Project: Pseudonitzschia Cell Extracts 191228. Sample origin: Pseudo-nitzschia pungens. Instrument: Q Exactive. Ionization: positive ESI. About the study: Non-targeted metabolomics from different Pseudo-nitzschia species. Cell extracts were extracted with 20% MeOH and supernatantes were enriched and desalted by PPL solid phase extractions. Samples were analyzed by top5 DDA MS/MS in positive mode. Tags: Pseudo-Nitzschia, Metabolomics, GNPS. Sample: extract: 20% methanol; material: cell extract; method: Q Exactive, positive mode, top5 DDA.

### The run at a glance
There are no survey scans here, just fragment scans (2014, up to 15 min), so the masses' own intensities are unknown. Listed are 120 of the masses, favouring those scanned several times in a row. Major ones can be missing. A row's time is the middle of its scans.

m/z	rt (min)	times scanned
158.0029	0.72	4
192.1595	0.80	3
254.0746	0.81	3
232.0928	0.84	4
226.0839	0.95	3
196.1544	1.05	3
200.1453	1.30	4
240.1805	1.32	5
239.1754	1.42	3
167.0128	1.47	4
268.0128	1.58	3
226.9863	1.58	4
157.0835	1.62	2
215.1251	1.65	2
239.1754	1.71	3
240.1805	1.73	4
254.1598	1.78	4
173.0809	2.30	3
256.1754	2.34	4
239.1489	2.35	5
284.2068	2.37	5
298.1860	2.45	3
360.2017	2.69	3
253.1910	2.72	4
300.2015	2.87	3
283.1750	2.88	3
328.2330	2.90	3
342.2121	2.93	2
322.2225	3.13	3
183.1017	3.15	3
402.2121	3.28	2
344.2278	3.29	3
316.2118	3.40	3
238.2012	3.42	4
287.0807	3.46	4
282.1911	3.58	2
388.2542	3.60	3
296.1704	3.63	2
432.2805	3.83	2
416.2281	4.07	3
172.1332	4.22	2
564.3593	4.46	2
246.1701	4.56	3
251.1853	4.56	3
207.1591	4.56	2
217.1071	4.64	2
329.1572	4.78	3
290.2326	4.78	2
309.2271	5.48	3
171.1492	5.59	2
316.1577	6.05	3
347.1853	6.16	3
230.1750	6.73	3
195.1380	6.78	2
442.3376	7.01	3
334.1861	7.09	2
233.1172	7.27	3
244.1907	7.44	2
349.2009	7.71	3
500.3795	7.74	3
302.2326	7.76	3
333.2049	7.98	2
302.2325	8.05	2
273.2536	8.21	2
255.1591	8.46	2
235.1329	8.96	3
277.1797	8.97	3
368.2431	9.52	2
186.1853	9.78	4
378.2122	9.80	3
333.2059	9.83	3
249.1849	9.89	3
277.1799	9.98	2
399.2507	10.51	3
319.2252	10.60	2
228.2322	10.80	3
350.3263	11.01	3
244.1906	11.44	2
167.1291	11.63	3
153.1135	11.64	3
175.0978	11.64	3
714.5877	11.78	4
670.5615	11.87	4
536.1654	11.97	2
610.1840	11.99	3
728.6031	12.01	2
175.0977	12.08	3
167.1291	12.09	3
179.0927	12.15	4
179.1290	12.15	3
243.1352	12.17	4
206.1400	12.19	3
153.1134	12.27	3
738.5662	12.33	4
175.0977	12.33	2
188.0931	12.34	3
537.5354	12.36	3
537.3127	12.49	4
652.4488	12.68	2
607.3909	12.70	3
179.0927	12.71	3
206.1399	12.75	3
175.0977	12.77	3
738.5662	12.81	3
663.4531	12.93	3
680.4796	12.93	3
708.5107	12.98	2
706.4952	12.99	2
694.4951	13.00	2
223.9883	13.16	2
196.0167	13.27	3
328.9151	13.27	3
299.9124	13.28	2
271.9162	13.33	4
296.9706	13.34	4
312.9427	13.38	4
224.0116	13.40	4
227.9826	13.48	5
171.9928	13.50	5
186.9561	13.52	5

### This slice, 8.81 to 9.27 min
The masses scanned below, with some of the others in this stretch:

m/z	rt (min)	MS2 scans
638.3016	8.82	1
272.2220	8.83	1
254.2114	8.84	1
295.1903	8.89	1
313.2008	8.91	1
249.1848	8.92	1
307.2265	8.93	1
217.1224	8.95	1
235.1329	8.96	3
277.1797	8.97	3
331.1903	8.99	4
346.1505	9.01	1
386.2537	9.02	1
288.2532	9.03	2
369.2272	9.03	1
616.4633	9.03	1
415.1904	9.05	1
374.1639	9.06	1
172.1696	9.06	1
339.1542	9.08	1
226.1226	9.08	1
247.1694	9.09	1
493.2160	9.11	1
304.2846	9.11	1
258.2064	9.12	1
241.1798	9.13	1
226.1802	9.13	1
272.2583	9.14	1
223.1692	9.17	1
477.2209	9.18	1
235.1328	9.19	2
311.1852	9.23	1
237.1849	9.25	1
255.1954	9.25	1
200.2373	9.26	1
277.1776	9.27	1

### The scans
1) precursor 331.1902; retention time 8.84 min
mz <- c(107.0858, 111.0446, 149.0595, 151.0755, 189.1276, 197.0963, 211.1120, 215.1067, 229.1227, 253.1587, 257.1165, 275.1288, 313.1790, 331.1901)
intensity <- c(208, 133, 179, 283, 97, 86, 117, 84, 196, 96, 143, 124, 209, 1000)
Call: Ion formula C20H27O4+; adduct and structure open. (p = 1.00).
Assigned peaks: m/z 107.0858 C8H11+; m/z 111.0446 C6H7O2+; m/z 149.0595 C9H9O2+; m/z 151.0755 C9H11O2+; m/z 189.1276 C13H17O+; m/z 197.0963 C14H13O+; m/z 211.1120 C15H15O+; m/z 215.1067 C14H15O2+; m/z 229.1227 C15H17O2+; m/z 253.1587 C18H21O+ loss of C2H6O3; m/z 275.1288 C16H19O4+ loss of C4H8; m/z 331.1901 C20H27O4+ (precursor)

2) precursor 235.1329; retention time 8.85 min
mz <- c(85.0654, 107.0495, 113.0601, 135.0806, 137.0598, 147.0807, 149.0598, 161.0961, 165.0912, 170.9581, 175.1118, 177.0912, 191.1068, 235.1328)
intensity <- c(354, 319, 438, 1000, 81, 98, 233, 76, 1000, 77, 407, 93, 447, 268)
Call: Ion formula C14H19O3+; adduct and structure open. (p = 1.00).
Assigned peaks: m/z 85.0654 C5H9O+; m/z 107.0495 C7H7O+; m/z 113.0601 C6H9O2+; m/z 135.0806 C9H11O+; m/z 137.0598 C8H9O2+ loss of C6H10O; m/z 147.0807 C10H11O+ loss of C4H8O2; m/z 149.0598 C9H9O2+ loss of C5H10O; m/z 161.0961 C11H13O+ loss of C3H6O2; m/z 165.0912 C10H13O2+ loss of C4H6O; m/z 175.1118 C12H15O+ loss of C2H4O2; m/z 177.0912 C11H13O2+ loss of C3H6O; m/z 191.1068 C12H15O2+ loss of C2H4O; m/z 235.1328 C14H19O3+ (precursor)

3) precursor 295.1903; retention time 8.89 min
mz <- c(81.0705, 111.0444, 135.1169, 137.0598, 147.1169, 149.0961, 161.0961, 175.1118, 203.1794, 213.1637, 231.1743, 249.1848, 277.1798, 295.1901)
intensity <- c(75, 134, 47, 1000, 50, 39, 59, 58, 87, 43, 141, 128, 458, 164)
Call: Ion formula C17H27O4+; adduct and structure open. (p = 0.99).
Assigned peaks: m/z 81.0705 C6H9+; m/z 111.0444 C6H7O2+; m/z 135.1169 C10H15+; m/z 137.0598 C8H9O2+; m/z 147.1169 C11H15+; m/z 161.0961 C11H13O+; m/z 175.1118 C12H15O+; m/z 203.1794 C15H23+ loss of C2H4O4; m/z 213.1637 C16H21+; m/z 231.1743 C16H23O+ loss of CH2O2 + H2O; m/z 249.1848 C16H25O2+ loss of CH2O2; m/z 277.1798 C17H25O3+ loss of H2O; m/z 295.1901 C17H27O4+ (precursor)

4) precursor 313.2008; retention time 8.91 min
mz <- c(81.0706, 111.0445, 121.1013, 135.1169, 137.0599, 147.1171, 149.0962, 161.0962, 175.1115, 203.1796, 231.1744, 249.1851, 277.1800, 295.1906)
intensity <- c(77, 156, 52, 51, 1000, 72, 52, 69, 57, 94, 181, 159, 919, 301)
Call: Ion formula C17H29O5+; adduct and structure open. (p = 0.99).
Assigned peaks: m/z 81.0706 C6H9+; m/z 111.0445 C6H7O2+; m/z 121.1013 C9H13+; m/z 135.1169 C10H15+; m/z 137.0599 C8H9O2+; m/z 147.1171 C11H15+; m/z 149.0962 C10H13O+; m/z 161.0962 C11H13O+; m/z 203.1796 C15H23+; m/z 231.1744 C16H23O+; m/z 249.1851 C16H25O2+ loss of CH2O2 + H2O; m/z 277.1800 C17H25O3+ loss of 2 H2O; m/z 295.1906 C17H27O4+ loss of H2O

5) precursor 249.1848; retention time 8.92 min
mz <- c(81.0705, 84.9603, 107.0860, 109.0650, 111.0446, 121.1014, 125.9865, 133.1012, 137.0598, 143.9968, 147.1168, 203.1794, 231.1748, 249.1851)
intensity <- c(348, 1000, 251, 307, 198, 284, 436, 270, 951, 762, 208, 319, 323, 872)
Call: Ion formula C16H25O2+; adduct and structure open. (p = 0.98).
Assigned peaks: m/z 81.0705 C6H9+; m/z 107.0860 C8H11+; m/z 109.0650 C7H9O+; m/z 111.0446 C6H7O2+; m/z 121.1014 C9H13+; m/z 133.1012 C10H13+; m/z 137.0598 C8H9O2+; m/z 147.1168 C11H15+; m/z 203.1794 C15H23+ loss of CH2O2; m/z 231.1748 C16H23O+ loss of H2O; m/z 249.1851 C16H25O2+ (precursor)

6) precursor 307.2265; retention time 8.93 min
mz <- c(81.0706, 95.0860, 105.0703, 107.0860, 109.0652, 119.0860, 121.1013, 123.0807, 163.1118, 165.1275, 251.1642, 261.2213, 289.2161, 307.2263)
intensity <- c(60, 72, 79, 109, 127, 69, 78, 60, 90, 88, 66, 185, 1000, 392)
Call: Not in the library, but it fragments like a known compound (CC1=C(CCC(C)CC(=O)O)C2(C)CCCC(C)(C)C2C(=O)C1) offset by -14.0157 = -CH2. Ion C19H31O3+, neutral C19H30O3. The formula is firmer than the structure.
Assigned peaks: m/z 81.0706 C6H9+; m/z 95.0860 C7H11+; m/z 105.0703 C8H9+; m/z 107.0860 C8H11+; m/z 109.0652 C7H9O+; m/z 119.0860 C9H11+; m/z 121.1013 C9H13+; m/z 123.0807 C8H11O+; m/z 163.1118 C11H15O+; m/z 165.1275 C11H17O+; m/z 261.2213 C18H29O+ loss of CH2O2; m/z 289.2161 C19H29O2+ loss of H2O; m/z 307.2263 C19H31O3+ (precursor)

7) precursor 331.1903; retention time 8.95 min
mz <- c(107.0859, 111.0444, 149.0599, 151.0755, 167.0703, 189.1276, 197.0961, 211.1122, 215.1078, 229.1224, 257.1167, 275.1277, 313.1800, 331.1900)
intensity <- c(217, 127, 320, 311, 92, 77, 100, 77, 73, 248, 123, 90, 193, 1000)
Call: Ion formula C20H27O4+; adduct and structure open. (p = 1.00).
Assigned peaks: m/z 107.0859 C8H11+; m/z 111.0444 C6H7O2+; m/z 149.0599 C9H9O2+; m/z 151.0755 C9H11O2+; m/z 167.0703 C9H11O3+; m/z 189.1276 C13H17O+; m/z 197.0961 C14H13O+; m/z 211.1122 C15H15O+; m/z 215.1078 C14H15O2+; m/z 229.1224 C15H17O2+; m/z 275.1277 C16H19O4+ loss of C4H8; m/z 313.1800 C20H25O3+ loss of H2O; m/z 331.1900 C20H27O4+ (precursor)

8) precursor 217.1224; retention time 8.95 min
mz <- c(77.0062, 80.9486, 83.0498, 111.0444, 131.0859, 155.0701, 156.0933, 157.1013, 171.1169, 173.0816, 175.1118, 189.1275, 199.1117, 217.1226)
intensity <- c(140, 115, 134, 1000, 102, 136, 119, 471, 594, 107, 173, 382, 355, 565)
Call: Ion formula C14H17O2+; adduct and structure open. (p = 1.00).
Assigned peaks: m/z 83.0498 C5H7O+; m/z 111.0444 C6H7O2+; m/z 131.0859 C10H11+ loss of C4H6O2; m/z 156.0933 C12H12+•; m/z 157.1013 C12H13+ loss of C2H4O2; m/z 171.1169 C13H15+ loss of CH2O2; m/z 175.1118 C12H15O+ loss of C2H2O; m/z 189.1275 C13H17O+ loss of CO; m/z 199.1117 C14H15O+ loss of H2O; m/z 217.1226 C14H17O2+ (precursor)

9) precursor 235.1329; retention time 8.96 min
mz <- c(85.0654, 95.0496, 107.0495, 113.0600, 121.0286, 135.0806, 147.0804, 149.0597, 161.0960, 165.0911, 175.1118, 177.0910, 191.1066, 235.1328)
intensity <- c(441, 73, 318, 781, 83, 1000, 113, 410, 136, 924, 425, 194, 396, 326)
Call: Ion formula C14H19O3+; adduct and structure open. (p = 1.00).
Assigned peaks: m/z 85.0654 C5H9O+; m/z 95.0496 C6H7O+; m/z 107.0495 C7H7O+; m/z 113.0600 C6H9O2+; m/z 121.0286 C7H5O2+; m/z 135.0806 C9H11O+; m/z 147.0804 C10H11O+ loss of C4H8O2; m/z 149.0597 C9H9O2+ loss of C5H10O; m/z 161.0960 C11H13O+ loss of C3H6O2; m/z 165.0911 C10H13O2+ loss of C4H6O; m/z 175.1118 C12H15O+ loss of C2H4O2; m/z 177.0910 C11H13O2+ loss of C3H6O; m/z 191.1066 C12H15O2+ loss of C2H4O; m/z 235.1328 C14H19O3+ (precursor)

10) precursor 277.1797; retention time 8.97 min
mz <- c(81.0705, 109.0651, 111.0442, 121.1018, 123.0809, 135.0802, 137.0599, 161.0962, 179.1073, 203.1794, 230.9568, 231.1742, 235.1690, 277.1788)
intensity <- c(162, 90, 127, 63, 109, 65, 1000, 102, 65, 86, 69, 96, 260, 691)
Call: Ion formula C17H25O3+; adduct and structure open. (p = 1.00).
Assigned peaks: m/z 81.0705 C6H9+; m/z 109.0651 C7H9O+; m/z 111.0442 C6H7O2+; m/z 121.1018 C9H13+; m/z 123.0809 C8H11O+; m/z 135.0802 C9H11O+; m/z 137.0599 C8H9O2+; m/z 161.0962 C11H13O+; m/z 179.1073 C11H15O2+ loss of C6H10O; m/z 203.1794 C15H23+ loss of C2H2O3; m/z 231.1742 C16H23O+ loss of CH2O2; m/z 235.1690 C15H23O2+ loss of C2H2O; m/z 277.1788 C17H25O3+ (precursor)

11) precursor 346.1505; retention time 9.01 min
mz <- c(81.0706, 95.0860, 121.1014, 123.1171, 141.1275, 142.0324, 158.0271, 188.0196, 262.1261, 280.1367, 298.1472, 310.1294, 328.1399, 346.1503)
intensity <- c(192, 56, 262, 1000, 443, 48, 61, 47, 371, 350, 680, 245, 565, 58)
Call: Ion C16H28NO3S2+, likely [M+H]+ of C16H27NO3S2; structure open. (p = 0.75).
Assigned peaks: m/z 81.0706 C6H9+; m/z 95.0860 C7H11+; m/z 121.1014 C9H13+; m/z 123.1171 C9H15+; m/z 141.1275 C9H17O+; m/z 142.0324 C6H8NOS+; m/z 158.0271 C6H8NO2S+; m/z 188.0196 C7H10NOS2+; m/z 262.1261 C15H20NOS+; m/z 280.1367 C15H22NO2S+; m/z 298.1472 C15H24NO3S+ loss of CH4S; m/z 310.1294 C16H24NOS2+ loss of 2 H2O; m/z 328.1399 C16H26NO2S2+ loss of H2O; m/z 346.1503 C16H28NO3S2+ (precursor)

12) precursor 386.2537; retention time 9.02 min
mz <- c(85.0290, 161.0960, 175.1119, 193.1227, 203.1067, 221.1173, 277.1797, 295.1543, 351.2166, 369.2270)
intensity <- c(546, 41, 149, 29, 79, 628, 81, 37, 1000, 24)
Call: Ion C20H36NO6+, likely [M+NH4]+ of C20H32O6; structure open. (p = 0.95).
Assigned peaks: m/z 85.0290 C4H5O2+; m/z 161.0960 C11H13O+; m/z 175.1119 C12H15O+; m/z 203.1067 C13H15O2+; m/z 277.1797 C17H25O3+; m/z 351.2166 C20H31O5+ loss of H2O + NH3

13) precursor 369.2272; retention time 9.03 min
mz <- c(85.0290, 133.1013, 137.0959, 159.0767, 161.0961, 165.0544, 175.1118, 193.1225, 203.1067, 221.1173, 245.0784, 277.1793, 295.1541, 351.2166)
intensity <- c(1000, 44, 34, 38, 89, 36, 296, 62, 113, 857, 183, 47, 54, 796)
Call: Elutes with scan 12, and the two masses fit one molecule, C20H32O6, as [M+NH4]+ there and [M+H]+ here. That would make the ion C20H33O6+.
Assigned peaks: m/z 85.0290 C4H5O2+; m/z 133.1013 C10H13+; m/z 161.0961 C11H13O+; m/z 175.1118 C12H15O+; m/z 193.1225 C12H17O2+; m/z 221.1173 C13H17O3+; m/z 295.1541 C16H23O5+ loss of C4H10O; m/z 351.2166 C20H31O5+ loss of H2O

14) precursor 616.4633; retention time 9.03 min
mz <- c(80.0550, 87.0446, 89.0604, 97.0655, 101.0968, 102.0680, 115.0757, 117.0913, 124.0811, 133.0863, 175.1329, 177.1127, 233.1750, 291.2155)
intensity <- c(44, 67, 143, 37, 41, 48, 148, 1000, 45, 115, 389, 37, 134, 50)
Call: [M+NH4]+ of C30H62O11: PPG (10), CC(O)COC(C)COC(C)COC(C)COC(C)COC(C)COC(C)COC(C)COC(C)COC(C)CO, or an isomer much like it. (p = 0.92).
Assigned peaks: m/z 87.0446 C4H7O2+; m/z 89.0604 C4H9O2+; m/z 101.0968 C6H13O+; m/z 115.0757 C6H11O2+; m/z 117.0913 C6H13O2+; m/z 133.0863 C6H13O3+; m/z 175.1329 C9H19O3+; m/z 233.1750 C12H25O4+
Candidates for C30H62O11 [M+NH4]+, with the chance of each: 46% PPG (10), CC(O)COC(C)COC(C)COC(C)COC(C)COC(C)COC(C)COC(C)COC(C)COC(C)CO; 10% CC(O)COC(C)COC(C)COC(C)COC(C)COCC(C)OCC(C)OCC(C)OCC(C)OCC(C)O; 44% not listed

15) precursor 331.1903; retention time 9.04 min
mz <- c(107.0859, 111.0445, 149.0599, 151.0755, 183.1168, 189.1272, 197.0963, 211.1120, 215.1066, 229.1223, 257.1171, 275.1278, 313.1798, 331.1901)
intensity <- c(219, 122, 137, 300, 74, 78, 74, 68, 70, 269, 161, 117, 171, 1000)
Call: Ion formula C20H27O4+; adduct and structure open. (p = 1.00).
Assigned peaks: m/z 107.0859 C8H11+; m/z 111.0445 C6H7O2+; m/z 149.0599 C9H9O2+; m/z 151.0755 C9H11O2+; m/z 183.1168 C14H15+; m/z 189.1272 C13H17O+; m/z 197.0963 C14H13O+; m/z 211.1120 C15H15O+; m/z 215.1066 C14H15O2+; m/z 229.1223 C15H17O2+; m/z 257.1171 C16H17O3+ loss of C4H10O; m/z 275.1278 C16H19O4+ loss of C4H8; m/z 313.1798 C20H25O3+ loss of H2O; m/z 331.1901 C20H27O4+ (precursor)

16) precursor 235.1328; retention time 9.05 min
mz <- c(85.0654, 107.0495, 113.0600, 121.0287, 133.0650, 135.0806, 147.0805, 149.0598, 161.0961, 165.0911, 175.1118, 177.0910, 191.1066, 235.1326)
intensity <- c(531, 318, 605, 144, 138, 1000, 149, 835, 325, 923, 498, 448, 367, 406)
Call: Ion formula C14H19O3+; adduct and structure open. (p = 1.00).
Assigned peaks: m/z 85.0654 C5H9O+; m/z 107.0495 C7H7O+; m/z 113.0600 C6H9O2+; m/z 121.0287 C7H5O2+; m/z 133.0650 C9H9O+; m/z 135.0806 C9H11O+; m/z 147.0805 C10H11O+ loss of C4H8O2; m/z 149.0598 C9H9O2+ loss of C5H10O; m/z 161.0961 C11H13O+ loss of C3H6O2; m/z 165.0911 C10H13O2+ loss of C4H6O; m/z 175.1118 C12H15O+ loss of C2H4O2; m/z 177.0910 C11H13O2+ loss of C3H6O; m/z 191.1066 C12H15O2+ loss of C2H4O; m/z 235.1326 C14H19O3+ (precursor)

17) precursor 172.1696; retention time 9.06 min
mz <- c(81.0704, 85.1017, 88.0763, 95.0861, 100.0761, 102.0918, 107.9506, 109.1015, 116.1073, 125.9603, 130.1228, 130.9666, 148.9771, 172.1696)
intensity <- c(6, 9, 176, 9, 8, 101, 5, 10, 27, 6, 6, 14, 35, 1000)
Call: Ion C10H22NO+, likely [M+H]+ of C10H21NO; structure open. (p = 0.99).
Assigned peaks: m/z 85.1017 C6H13+ loss of C4H9NO; m/z 88.0763 C4H10NO+ loss of C6H12; m/z 95.0861 C7H11+; m/z 100.0761 C5H10NO+ loss of C5H12; m/z 102.0918 C5H12NO+ loss of C5H10; m/z 109.1015 C8H13+; m/z 116.1073 C6H14NO+ loss of C4H8; m/z 172.1696 C10H22NO+ (precursor)
Candidates for C10H21NO [M+H]+, with the chance of each: 12% Decanamide, CCCCCCCCCC(N)=O; 7% N,N-Dimethyloctanamide, CCCCCCCC(=O)N(C)C; 81% not listed

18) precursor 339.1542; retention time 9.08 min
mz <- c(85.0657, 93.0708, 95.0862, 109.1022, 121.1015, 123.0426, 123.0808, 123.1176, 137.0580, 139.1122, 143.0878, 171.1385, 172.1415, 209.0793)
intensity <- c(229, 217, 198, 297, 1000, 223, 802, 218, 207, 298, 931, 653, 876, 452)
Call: Small ions: 171.1385 C10H19O2+, 139.1122 C9H15O+, 123.1176 C9H15+, 123.0808 C8H11O+, 121.1015 C9H13+, 95.0862 C7H11+.

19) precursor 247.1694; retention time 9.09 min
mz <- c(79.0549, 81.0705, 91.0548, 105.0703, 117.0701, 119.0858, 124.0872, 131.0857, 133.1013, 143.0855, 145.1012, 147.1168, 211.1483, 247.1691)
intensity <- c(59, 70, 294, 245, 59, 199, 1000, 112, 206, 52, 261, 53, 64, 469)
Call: Ion formula C16H23O2+; adduct and structure open. (p = 1.00).
Assigned peaks: m/z 79.0549 C6H7+; m/z 81.0705 C6H9+; m/z 91.0548 C7H7+; m/z 105.0703 C8H9+; m/z 117.0701 C9H9+; m/z 119.0858 C9H11+; m/z 131.0857 C10H11+; m/z 133.1013 C10H13+; m/z 143.0855 C11H11+; m/z 145.1012 C11H13+; m/z 147.1168 C11H15+; m/z 211.1483 C16H19+ loss of 2 H2O; m/z 247.1691 C16H23O2+ (precursor)

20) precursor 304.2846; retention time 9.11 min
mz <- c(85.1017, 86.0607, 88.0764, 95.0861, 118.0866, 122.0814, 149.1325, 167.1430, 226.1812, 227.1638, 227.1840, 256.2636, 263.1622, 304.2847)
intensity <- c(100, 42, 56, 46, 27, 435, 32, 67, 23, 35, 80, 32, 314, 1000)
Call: Ion C17H38NO3+, likely [M+H]+ of C17H37NO3; structure open. A better scan would help confirm this. (p = 0.72).
Assigned peaks: m/z 85.1017 C6H13+; m/z 86.0607 C4H8NO+; m/z 88.0764 C4H10NO+; m/z 95.0861 C7H11+; m/z 118.0866 C5H12NO2+; m/z 122.0814 C4H12NO3+; m/z 149.1325 C11H17+; m/z 167.1430 C11H19O+; m/z 256.2636 C16H34NO+ loss of CH4O2; m/z 304.2847 C17H38NO3+ (precursor)
Candidates for C17H37NO3 [M+H]+, with the chance of each: 33% N,N-bis(2-hydroxyethyl)tridecan-1-amine oxide, CCCCCCCCCCCCC[N+]([O-])(CCO)CCO; 67% not listed

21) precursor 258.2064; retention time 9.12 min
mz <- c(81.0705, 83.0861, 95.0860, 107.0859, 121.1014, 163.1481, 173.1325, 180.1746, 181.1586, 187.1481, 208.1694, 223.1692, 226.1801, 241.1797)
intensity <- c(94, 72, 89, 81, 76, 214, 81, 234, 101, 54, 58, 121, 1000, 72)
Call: Ion formula C14H28NO3+; adduct and structure open. (p = 1.00). Class: Fatty Acyls.
Assigned peaks: m/z 81.0705 C6H9+; m/z 83.0861 C6H11+; m/z 95.0860 C7H11+; m/z 107.0859 C8H11+; m/z 121.1014 C9H13+; m/z 163.1481 C12H19+; m/z 173.1325 C13H17+; m/z 180.1746 C12H22N+ loss of C2H6O3; m/z 181.1586 C12H21O+ loss of C2H7NO2; m/z 187.1481 C14H19+; m/z 208.1694 C13H22NO+; m/z 223.1692 C14H23O2+ loss of H2O + NH3; m/z 226.1801 C13H24NO2+ loss of CH4O; m/z 241.1797 C14H25O3+ loss of NH3

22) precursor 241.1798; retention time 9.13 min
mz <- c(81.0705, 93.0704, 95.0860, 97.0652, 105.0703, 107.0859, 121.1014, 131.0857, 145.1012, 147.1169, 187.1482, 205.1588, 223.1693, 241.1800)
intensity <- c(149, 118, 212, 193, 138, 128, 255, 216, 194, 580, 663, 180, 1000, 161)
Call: Ion C14H25O3+, likely [M+H]+ of C14H24O3; structure open. (p = 0.80).
Assigned peaks: m/z 81.0705 C6H9+; m/z 93.0704 C7H9+; m/z 95.0860 C7H11+; m/z 97.0652 C6H9O+; m/z 105.0703 C8H9+; m/z 107.0859 C8H11+; m/z 121.1014 C9H13+; m/z 131.0857 C10H11+; m/z 145.1012 C11H13+; m/z 147.1169 C11H15+; m/z 187.1482 C14H19+ loss of 3 H2O; m/z 205.1588 C14H21O+ loss of 2 H2O; m/z 223.1693 C14H23O2+ loss of H2O; m/z 241.1800 C14H25O3+ (precursor)

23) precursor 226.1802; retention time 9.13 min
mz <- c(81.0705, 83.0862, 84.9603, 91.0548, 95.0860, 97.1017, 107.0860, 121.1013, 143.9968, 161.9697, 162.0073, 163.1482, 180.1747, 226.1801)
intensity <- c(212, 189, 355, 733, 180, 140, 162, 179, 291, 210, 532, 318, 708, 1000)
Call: Ion formula C13H24NO2+; adduct and structure open. (p = 1.00).
Assigned peaks: m/z 81.0705 C6H9+; m/z 83.0862 C6H11+; m/z 91.0548 C7H7+; m/z 95.0860 C7H11+; m/z 97.1017 C7H13+; m/z 107.0860 C8H11+; m/z 121.1013 C9H13+; m/z 163.1482 C12H19+ loss of CH5NO2; m/z 180.1747 C12H22N+ loss of CH2O2; m/z 226.1801 C13H24NO2+ (precursor)

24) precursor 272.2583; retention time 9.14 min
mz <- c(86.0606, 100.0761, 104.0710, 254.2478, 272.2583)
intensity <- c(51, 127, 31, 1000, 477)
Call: Ion C16H34NO2+, likely [M+H]+ of C16H33NO2; structure open. (p = 0.81).
Assigned peaks: m/z 86.0606 C4H8NO+; m/z 100.0761 C5H10NO+; m/z 254.2478 C16H32NO+ loss of H2O; m/z 272.2583 C16H34NO2+ (precursor)
Candidates for C16H33NO2 [M+H]+, with the chance of each: 11% CCCCCCCCCCCCN1CCOC(O)C1 (in silico); 89% not listed

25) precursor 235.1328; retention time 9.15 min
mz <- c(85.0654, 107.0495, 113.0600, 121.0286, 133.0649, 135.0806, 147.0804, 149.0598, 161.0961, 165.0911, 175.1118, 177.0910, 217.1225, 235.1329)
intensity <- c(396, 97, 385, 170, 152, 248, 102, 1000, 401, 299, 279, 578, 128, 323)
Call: Ion formula C14H19O3+; adduct and structure open. (p = 1.00).
Assigned peaks: m/z 85.0654 C5H9O+; m/z 107.0495 C7H7O+; m/z 113.0600 C6H9O2+; m/z 121.0286 C7H5O2+; m/z 133.0649 C9H9O+; m/z 135.0806 C9H11O+; m/z 147.0804 C10H11O+ loss of C4H8O2; m/z 149.0598 C9H9O2+ loss of C5H10O; m/z 161.0961 C11H13O+ loss of C3H6O2; m/z 165.0911 C10H13O2+ loss of C4H6O; m/z 175.1118 C12H15O+ loss of C2H4O2; m/z 177.0910 C11H13O2+ loss of C3H6O; m/z 217.1225 C14H17O2+ loss of H2O; m/z 235.1329 C14H19O3+ (precursor)

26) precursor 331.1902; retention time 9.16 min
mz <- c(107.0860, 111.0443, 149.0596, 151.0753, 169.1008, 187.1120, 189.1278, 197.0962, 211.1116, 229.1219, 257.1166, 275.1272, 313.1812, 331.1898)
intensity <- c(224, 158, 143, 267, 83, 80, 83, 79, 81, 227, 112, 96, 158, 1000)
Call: Ion formula C20H27O4+; adduct and structure open. (p = 1.00).
Assigned peaks: m/z 107.0860 C8H11+; m/z 111.0443 C6H7O2+; m/z 149.0596 C9H9O2+; m/z 151.0753 C9H11O2+; m/z 169.1008 C13H13+; m/z 187.1120 C13H15O+; m/z 189.1278 C13H17O+; m/z 197.0962 C14H13O+; m/z 211.1116 C15H15O+; m/z 229.1219 C15H17O2+; m/z 313.1812 C20H25O3+ loss of H2O; m/z 331.1898 C20H27O4+ (precursor)

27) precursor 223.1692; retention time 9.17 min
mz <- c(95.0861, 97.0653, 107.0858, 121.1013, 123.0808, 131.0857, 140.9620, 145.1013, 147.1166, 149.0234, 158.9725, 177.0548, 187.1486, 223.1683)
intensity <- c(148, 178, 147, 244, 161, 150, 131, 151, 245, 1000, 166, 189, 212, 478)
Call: Appears at about the same time as scan 22, and together they fit one molecule, C14H24O3, as [M+H]+ there and [M+H-H2O]+ here. So this ion is probably C14H23O2+.
Assigned peaks: m/z 95.0861 C7H11+; m/z 97.0653 C6H9O+; m/z 107.0858 C8H11+; m/z 121.1013 C9H13+; m/z 123.0808 C8H11O+; m/z 145.1013 C11H13+; m/z 147.1166 C11H15+ loss of C3H8O2; m/z 187.1486 C14H19+ loss of 2 H2O; m/z 223.1683 C14H23O2+ (precursor)

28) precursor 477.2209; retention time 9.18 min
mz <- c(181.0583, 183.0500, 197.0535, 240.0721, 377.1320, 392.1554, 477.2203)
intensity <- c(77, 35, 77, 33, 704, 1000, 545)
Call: Ranked ion formulas (unconfirmed): C22H34N2NaO8+, score 0.36.

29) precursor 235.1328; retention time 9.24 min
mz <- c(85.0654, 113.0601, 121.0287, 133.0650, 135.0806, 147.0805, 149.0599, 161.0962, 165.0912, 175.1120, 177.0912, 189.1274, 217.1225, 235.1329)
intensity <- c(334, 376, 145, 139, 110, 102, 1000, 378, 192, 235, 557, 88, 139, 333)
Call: Ion formula C14H19O3+; adduct and structure open. (p = 0.99).
Assigned peaks: m/z 85.0654 C5H9O+; m/z 113.0601 C6H9O2+; m/z 121.0287 C7H5O2+; m/z 133.0650 C9H9O+; m/z 135.0806 C9H11O+; m/z 147.0805 C10H11O+ loss of C4H8O2; m/z 149.0599 C9H9O2+ loss of C5H10O; m/z 161.0962 C11H13O+ loss of C3H6O2; m/z 165.0912 C10H13O2+ loss of C4H6O; m/z 175.1120 C12H15O+ loss of C2H4O2; m/z 177.0912 C11H13O2+ loss of C3H6O; m/z 189.1274 C13H17O+ loss of CH2O2; m/z 217.1225 C14H17O2+ loss of H2O; m/z 235.1329 C14H19O3+ (precursor)

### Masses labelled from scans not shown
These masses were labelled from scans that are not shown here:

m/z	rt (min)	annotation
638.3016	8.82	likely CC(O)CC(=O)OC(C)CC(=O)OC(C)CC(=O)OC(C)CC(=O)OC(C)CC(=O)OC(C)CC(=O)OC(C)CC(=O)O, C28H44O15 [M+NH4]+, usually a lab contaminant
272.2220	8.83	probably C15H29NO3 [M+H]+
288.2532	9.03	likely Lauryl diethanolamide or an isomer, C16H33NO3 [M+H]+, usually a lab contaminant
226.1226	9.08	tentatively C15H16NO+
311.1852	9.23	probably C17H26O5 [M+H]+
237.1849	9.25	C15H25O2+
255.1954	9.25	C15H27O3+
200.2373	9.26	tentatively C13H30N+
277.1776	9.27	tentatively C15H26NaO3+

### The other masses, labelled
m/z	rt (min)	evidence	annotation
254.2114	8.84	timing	probably [M+H-H2O]+ of the molecule that gives 272.2220 (C15H29NO3)
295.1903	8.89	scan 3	C17H27O4+
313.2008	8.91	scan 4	C17H29O5+
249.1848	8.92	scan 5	C16H25O2+
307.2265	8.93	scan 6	C19H31O3+
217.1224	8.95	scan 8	C14H17O2+
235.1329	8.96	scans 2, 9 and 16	C14H19O3+
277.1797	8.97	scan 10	C17H25O3+
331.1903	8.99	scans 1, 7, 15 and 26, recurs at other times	C20H27O4+ (perhaps background, or a peak's tail)
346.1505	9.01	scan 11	probably C16H27NO3S2 [M+H]+
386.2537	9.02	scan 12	probably C20H32O6 [M+NH4]+
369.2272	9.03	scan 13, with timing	probably [M+H]+ of the molecule that gives 386.2537 (C20H32O6)
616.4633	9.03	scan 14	PPG (10) or an isomer, C30H62O11 [M+NH4]+, usually a lab contaminant
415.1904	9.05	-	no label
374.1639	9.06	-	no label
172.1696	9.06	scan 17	probably C10H21NO [M+H]+
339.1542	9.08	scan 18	no label
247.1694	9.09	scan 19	C16H23O2+
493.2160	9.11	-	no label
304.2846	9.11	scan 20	probably C17H37NO3 [M+H]+
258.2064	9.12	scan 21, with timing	probably [M+NH4]+ of the molecule that gives 241.1798 (C14H24O3)
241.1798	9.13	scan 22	probably C14H24O3 [M+H]+
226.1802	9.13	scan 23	C13H24NO2+
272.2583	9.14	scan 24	probably C16H33NO2 [M+H]+
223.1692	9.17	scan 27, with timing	probably [M+H-H2O]+ of the molecule that gives 241.1798 (C14H24O3)
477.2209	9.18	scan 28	no label
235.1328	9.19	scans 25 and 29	C14H19O3+

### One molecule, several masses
- At 8.83 min, 2 masses probably come from one molecule, C15H29NO3: 272.2220 [M+H]+ and 254.2114 [M+H-H2O]+.
- At 9.02 min, 2 masses probably come from one molecule, C20H32O6: 386.2537 [M+NH4]+ and 369.2272 [M+H]+.
- At 9.13 min, 3 masses probably come from one molecule, C14H24O3: 241.1798 [M+H]+, 258.2064 [M+NH4]+ and 223.1692 [M+H-H2O]+.